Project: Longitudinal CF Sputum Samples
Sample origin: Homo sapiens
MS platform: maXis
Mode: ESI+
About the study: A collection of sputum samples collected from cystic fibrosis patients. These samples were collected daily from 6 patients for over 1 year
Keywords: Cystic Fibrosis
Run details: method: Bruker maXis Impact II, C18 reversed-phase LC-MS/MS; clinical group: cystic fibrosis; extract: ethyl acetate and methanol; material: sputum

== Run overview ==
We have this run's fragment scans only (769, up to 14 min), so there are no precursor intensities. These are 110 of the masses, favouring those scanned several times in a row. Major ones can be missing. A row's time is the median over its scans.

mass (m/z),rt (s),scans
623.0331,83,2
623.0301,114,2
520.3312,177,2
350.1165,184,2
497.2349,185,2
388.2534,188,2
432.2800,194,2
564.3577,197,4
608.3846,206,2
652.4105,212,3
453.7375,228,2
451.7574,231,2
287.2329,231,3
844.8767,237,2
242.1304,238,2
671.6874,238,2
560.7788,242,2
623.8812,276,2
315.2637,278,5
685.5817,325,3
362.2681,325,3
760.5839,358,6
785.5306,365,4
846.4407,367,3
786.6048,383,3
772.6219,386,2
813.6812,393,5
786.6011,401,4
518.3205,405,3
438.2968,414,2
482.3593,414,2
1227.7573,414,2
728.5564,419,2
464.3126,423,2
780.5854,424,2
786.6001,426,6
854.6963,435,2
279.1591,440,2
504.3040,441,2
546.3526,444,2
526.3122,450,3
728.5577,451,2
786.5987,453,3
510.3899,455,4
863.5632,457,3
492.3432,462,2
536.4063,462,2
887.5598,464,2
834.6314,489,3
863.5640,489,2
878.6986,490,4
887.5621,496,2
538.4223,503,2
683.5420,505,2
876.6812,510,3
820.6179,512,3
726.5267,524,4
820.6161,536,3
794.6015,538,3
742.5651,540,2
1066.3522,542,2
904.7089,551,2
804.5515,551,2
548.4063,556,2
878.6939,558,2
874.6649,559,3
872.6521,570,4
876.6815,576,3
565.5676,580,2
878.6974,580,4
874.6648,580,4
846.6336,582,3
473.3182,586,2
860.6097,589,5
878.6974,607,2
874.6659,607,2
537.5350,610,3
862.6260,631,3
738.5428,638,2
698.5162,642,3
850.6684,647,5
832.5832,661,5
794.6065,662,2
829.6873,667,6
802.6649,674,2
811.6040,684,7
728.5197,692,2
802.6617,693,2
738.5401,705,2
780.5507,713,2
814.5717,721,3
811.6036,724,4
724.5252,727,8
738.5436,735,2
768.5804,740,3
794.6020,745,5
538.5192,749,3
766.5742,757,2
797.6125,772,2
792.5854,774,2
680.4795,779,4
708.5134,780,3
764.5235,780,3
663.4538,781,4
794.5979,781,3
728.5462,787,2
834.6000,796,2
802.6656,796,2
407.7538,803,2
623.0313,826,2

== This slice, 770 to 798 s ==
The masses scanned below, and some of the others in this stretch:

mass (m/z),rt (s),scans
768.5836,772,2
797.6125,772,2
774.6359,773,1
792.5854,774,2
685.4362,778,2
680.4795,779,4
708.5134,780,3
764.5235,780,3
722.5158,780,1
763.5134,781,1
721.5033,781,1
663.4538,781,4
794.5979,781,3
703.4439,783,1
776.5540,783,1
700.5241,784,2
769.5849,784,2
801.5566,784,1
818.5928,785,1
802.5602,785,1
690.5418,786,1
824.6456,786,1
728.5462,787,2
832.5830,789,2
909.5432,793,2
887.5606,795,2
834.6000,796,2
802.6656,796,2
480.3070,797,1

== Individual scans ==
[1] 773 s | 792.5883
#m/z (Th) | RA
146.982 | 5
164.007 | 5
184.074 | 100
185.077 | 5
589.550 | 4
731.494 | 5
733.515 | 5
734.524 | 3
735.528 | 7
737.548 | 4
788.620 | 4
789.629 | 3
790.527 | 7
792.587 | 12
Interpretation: Probably PC O-38:6, C46H82NO7P, as [M+H]+.
Assigned peaks:
  792.587: precursor
  737.548: C43H78O7P+
  733.515: C43H74O7P+

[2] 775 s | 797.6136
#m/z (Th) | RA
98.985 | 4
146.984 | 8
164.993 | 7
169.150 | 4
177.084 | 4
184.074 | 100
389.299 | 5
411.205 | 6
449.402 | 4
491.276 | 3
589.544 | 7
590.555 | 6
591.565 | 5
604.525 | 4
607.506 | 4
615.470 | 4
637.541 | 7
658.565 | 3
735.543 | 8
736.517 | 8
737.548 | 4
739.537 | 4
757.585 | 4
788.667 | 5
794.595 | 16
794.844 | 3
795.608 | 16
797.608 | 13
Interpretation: Tentative composition C45H86N2O7P+.
Assigned peaks:
  757.585: C42H82N2O7P+
  737.548: C43H78O7P+
  735.543: C42H76N2O6P+
  589.544: C34H74N2O3P+
  411.205: C20H32N2O5P+
  146.984: C4H4O4P+

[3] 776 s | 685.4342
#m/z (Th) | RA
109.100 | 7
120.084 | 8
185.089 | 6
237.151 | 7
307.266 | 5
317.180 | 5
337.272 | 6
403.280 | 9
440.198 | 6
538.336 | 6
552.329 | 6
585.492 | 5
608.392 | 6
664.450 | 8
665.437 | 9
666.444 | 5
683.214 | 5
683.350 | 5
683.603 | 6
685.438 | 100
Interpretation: Tentative composition C42H63NaO4P+. A better scan would help confirm this.

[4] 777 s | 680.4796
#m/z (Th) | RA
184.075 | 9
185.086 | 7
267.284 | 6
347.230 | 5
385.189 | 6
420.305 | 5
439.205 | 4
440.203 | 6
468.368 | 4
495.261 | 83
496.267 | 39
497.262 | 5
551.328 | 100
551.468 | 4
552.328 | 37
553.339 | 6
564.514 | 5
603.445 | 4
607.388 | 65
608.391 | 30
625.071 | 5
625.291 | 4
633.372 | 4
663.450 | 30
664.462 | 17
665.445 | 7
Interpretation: Tentative composition C42H67NO4P+. A better scan would help confirm this.

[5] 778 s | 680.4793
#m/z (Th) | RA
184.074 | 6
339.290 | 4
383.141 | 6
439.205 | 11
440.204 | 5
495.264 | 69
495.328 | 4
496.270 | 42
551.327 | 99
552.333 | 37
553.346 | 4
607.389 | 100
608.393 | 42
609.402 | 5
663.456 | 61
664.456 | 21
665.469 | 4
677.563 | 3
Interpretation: [M+NH4]+ of C42H63O4P; best candidate, uncertain: Tris(2,4-di-tert-butylphenyl)phosphate, CC(C)(C)c1ccc(OP(=O)(Oc2ccc(C(C)(C)C)cc2C(C)(C)C)Oc2ccc(C(C)(C)C)cc2C(C)(C)C)c(C(C)(C)C)c1. Likely class: Organic phosphoric acids and derivatives.
Assigned peaks:
  663.456: C42H64O4P+
  607.389: C38H56O4P+
  551.327: C34H48O4P+
  439.205: C26H32O4P+
  383.141: C22H24O4P+
Possible structures for C42H63O4P [M+NH4]+ (probability):
  Tris(2,4-di-tert-butylphenyl)phosphate, CC(C)(C)c1ccc(OP(=O)(Oc2ccc(C(C)(C)C)cc2C(C)(C)C)Oc2ccc(C(C)(C)C)cc2C(C)(C)C)c(C(C)(C)C)c1, p=0.63
  none of these, p=0.37

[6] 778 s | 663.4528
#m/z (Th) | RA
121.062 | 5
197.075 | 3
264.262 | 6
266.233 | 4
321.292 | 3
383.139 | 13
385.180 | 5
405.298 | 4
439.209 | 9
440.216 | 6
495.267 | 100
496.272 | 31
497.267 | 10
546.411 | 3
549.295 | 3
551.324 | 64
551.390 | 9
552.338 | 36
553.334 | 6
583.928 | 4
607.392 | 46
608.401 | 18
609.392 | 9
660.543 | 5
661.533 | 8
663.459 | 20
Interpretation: Comes out with scan 5, and together they fit one molecule, C42H63O4P, as [M+NH4]+ there and [M+H]+ here. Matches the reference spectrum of Tris(2,4-di-tert-butylphenyl)phosphate. Formula C42H63O4P, ion [M+H]+, structure CC(C)(C)c1ccc(OP(=O)(Oc2ccc(C(C)(C)C)cc2C(C)(C)C)Oc2ccc(C(C)(C)C)cc2C(C)(C)C)c(C(C)(C)C)c1. Belongs to Organic acids and derivatives > Organic phosphoric acids and derivatives.
Assigned peaks:
  663.459: precursor
  608.401: C38H57O4P+•
  607.392: C38H56O4P+
  552.338: C34H49O4P+•
  495.267: C30H40O4P+
  383.139: C22H24O4P+

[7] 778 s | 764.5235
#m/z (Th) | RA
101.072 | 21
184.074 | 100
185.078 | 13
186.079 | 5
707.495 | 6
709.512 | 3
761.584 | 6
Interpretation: Ion formula C43H75NO8P+; adduct and structure open. Likely class: Glycerophospholipids.

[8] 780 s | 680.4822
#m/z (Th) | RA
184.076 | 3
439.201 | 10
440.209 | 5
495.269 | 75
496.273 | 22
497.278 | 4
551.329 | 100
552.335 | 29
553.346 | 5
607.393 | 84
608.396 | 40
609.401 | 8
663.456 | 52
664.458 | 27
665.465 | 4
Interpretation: Comes out with scan 6, and together they fit one molecule, C42H63O4P, as [M+H]+ there and [M+NH4]+ here. [M+NH4]+ of C42H63O4P; best candidate, uncertain: Tris(2,4-di-tert-butylphenyl)phosphate, CC(C)(C)c1ccc(OP(=O)(Oc2ccc(C(C)(C)C)cc2C(C)(C)C)Oc2ccc(C(C)(C)C)cc2C(C)(C)C)c(C(C)(C)C)c1. Likely class: Organic phosphoric acids and derivatives.
Assigned peaks:
  663.456: C42H64O4P+
  607.393: C38H56O4P+
  553.346: C34H50O4P+
  551.329: C34H48O4P+
  495.269: C30H40O4P+
Possible structures for C42H63O4P [M+NH4]+ (probability):
  Tris(2,4-di-tert-butylphenyl)phosphate, CC(C)(C)c1ccc(OP(=O)(Oc2ccc(C(C)(C)C)cc2C(C)(C)C)Oc2ccc(C(C)(C)C)cc2C(C)(C)C)c(C(C)(C)C)c1, p=0.63
  none of these, p=0.37

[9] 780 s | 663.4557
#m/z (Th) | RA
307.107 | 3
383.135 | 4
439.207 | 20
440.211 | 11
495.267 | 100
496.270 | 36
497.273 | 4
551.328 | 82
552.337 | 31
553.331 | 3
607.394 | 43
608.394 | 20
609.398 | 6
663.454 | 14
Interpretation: Elutes with scan 5, and the two masses fit one molecule, C42H63O4P, as [M+NH4]+ there and [M+H]+ here. [M+H]+ of Tris(2,4-di-tert-butylphenyl)phosphate (C42H63O4P); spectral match. CC(C)(C)c1ccc(OP(=O)(Oc2ccc(C(C)(C)C)cc2C(C)(C)C)Oc2ccc(C(C)(C)C)cc2C(C)(C)C)c(C(C)(C)C)c1. Belongs to Organic phosphoric acids and derivatives.
Assigned peaks:
  663.454: precursor
  607.394: C38H56O4P+
  552.337: C34H49O4P+•
  551.328: C34H48O4P+
  495.267: C30H40O4P+
  440.211: C26H33O4P+•

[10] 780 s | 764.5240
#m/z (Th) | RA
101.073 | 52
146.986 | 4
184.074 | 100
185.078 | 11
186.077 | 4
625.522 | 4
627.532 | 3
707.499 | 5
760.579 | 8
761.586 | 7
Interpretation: Tentative composition C43H75NO8P+.
Assigned peaks:
  707.499: C41H72O7P+
  625.522: C41H69O4+

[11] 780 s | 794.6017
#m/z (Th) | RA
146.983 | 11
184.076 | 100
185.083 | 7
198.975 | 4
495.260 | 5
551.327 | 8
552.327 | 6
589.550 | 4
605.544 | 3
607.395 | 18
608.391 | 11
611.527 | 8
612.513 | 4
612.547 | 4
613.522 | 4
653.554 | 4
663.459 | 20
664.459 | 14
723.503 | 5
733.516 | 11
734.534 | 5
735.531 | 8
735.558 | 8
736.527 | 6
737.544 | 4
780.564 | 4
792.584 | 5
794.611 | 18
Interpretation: Likely formula C46H84NO7P ([M+H]+, ion C46H85NO7P+). Likely class: Glycerophospholipids.
Assigned peaks:
  794.611: precursor
  736.527: C42H75NO7P+
  735.531: C43H76O7P+
  146.983: C4H4O4P+

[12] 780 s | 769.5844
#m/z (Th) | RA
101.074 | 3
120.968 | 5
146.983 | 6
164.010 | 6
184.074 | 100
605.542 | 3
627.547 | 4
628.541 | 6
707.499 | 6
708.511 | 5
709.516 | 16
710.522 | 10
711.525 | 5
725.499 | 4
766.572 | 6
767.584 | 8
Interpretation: Tentative composition C43H82N2O7P+. Another ion of the same compound would help confirm this.
Assigned peaks:
  709.516: C41H74O7P+
  628.541: C37H75NO4P+
  164.010: C4H7NO4P+
  120.968: C2H2O4P+

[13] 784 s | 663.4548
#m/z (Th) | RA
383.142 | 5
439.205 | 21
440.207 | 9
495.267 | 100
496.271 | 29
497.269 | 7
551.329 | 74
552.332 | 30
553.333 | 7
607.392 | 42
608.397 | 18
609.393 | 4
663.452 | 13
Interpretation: Elutes with scan 5, and together they fit one molecule, C42H63O4P, as [M+NH4]+ there and [M+H]+ here. C42H63O4P, seen as [M+H]+. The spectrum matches Tris(2,4-di-tert-butylphenyl)phosphate, CC(C)(C)c1ccc(OP(=O)(Oc2ccc(C(C)(C)C)cc2C(C)(C)C)Oc2ccc(C(C)(C)C)cc2C(C)(C)C)c(C(C)(C)C)c1 (MSI level 2). Class: Organic acids and derivatives > Organic phosphoric acids and derivatives.
Assigned peaks:
  663.452: precursor
  607.392: C38H56O4P+
  551.329: C34H48O4P+
  495.267: C30H40O4P+
  439.205: C26H32O4P+
  383.142: C22H24O4P+

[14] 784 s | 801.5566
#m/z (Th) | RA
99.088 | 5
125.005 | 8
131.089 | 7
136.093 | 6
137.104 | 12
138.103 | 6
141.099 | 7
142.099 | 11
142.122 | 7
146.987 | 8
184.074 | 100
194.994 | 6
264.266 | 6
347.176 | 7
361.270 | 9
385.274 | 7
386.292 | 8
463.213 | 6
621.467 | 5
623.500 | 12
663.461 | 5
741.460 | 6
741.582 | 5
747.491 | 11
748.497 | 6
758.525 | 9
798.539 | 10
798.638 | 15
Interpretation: Low-mass fragments fit 138.103 C7H12N3+. No formula scored well. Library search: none.

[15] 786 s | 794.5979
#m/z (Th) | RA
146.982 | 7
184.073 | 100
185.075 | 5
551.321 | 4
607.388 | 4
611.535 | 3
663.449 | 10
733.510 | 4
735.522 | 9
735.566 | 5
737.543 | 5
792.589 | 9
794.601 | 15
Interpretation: Tentative composition C44H86NNaO7P+. A better scan would help confirm this.
Assigned peaks:
  794.601: precursor
  737.543: C41H79NaO7P+
  146.982: C2H5NaO4P+

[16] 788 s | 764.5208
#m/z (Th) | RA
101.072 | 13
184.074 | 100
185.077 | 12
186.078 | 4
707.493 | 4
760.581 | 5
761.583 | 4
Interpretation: Tentative composition C43H75NO8P+. Likely class: Glycerophospholipids. A better scan would help confirm this.

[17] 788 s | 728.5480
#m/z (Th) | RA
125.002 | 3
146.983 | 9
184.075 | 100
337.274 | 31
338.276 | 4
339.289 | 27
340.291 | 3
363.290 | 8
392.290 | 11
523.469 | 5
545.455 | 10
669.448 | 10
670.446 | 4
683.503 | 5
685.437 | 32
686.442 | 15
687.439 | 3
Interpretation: Tentative composition C41H77NO7P+. What was isolated is the M+2 isotope of that ion.

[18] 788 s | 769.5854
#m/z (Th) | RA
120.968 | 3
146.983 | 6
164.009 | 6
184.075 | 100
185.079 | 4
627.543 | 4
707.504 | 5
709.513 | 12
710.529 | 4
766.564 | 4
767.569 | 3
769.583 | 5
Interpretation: Tentative composition C43H82N2O7P+. Another ion of the same compound would help confirm this.

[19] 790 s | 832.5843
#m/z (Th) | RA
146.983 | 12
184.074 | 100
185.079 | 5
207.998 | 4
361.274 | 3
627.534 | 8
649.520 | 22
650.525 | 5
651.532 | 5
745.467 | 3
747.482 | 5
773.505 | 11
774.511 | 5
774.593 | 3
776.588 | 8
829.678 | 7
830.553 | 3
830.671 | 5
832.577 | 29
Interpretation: Tentative composition C46H84NNaO8P+. Likely class: Glycerophospholipids.
Assigned peaks:
  832.577: precursor
  207.998: C3H8NNaO6P+
  146.983: C2H5NaO4P+

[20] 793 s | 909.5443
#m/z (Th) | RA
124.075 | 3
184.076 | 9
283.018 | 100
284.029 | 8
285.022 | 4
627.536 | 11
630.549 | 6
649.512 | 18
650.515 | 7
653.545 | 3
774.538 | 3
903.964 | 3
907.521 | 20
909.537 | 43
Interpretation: Likely formula C47H83O13P ([M+Na]+, ion C47H83NaO13P+). Likely class: Glycerophospholipids.
Assigned peaks:
  909.537: precursor
  627.536: C41H71O4+
  283.018: C6H13NaO9P+

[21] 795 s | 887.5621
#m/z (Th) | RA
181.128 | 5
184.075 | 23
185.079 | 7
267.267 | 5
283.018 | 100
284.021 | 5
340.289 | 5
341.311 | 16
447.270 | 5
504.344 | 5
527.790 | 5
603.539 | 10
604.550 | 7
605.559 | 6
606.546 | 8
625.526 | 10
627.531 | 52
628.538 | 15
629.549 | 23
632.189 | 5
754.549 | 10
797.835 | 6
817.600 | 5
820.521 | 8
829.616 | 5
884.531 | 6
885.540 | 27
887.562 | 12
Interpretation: Appears at about the same time as scan 20, and together they fit one molecule, C47H83O13P, as [M+Na]+ there and [M+H]+ here. Without that clue: Tentative composition C45H85NaO13P+. A better scan would help confirm this.

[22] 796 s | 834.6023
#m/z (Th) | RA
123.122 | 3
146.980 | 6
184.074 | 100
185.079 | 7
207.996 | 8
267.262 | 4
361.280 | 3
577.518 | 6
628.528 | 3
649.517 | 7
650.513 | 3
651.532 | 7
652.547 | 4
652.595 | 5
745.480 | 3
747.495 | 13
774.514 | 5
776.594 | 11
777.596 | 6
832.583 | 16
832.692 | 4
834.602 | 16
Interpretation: A weak lead: PC 40:6, C48H84NO8P, [M+H]+.
Assigned peaks:
  834.602: precursor
  776.594: C46H83NO6P+
  747.495: C43H72O8P+
  651.532: C36H76O7P+
  577.518: C37H69O4+

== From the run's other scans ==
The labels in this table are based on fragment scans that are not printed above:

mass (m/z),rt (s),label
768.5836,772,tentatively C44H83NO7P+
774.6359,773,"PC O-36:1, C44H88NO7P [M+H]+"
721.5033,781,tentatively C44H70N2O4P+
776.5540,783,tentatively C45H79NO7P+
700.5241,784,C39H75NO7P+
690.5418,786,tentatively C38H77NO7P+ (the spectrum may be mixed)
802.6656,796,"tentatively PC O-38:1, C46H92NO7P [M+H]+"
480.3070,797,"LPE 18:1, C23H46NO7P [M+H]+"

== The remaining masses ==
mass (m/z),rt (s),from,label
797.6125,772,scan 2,tentatively C45H86N2O7P+
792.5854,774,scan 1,"likely PC O-38:6, C46H82NO7P [M+H]+"
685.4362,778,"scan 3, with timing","probably [M+Na]+ of the molecule that gives 663.4538 (putatively Tris(2,4-di-tert-butylphenyl)phosphate), usually a lab contaminant"
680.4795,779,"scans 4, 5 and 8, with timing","probably [M+NH4]+ of the molecule that gives 663.4538 (putatively Tris(2,4-di-tert-butylphenyl)phosphate), usually a lab contaminant"
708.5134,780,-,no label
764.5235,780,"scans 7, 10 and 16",C43H75NO8P+
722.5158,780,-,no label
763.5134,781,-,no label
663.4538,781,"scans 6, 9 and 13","putatively Tris(2,4-di-tert-butylphenyl)phosphate, C42H63O4P [M+H]+, usually a lab contaminant"
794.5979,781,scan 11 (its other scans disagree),probably C46H84NO7P [M+H]+
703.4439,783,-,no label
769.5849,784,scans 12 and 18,tentatively C43H82N2O7P+
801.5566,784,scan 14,no label
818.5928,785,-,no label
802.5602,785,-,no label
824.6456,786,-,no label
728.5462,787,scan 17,perhaps an isotope peak of C41H77NO7P+
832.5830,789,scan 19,tentatively C46H84NNaO8P+
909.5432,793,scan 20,probably C47H83O13P [M+Na]+
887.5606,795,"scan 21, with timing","tentatively C45H85NaO13P+, though it may just be [M+H]+ of the molecule that gives 909.5432 (C47H83O13P)"
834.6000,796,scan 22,"tentatively PC 40:6, C48H84NO8P [M+H]+"

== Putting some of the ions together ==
- At 781 s, 3 masses probably come from one molecule, putatively Tris(2,4-di-tert-butylphenyl)phosphate (C42H63O4P), usually a lab contaminant: 663.4538 [M+H]+, 685.4362 [M+Na]+ and 680.4795 [M+NH4]+.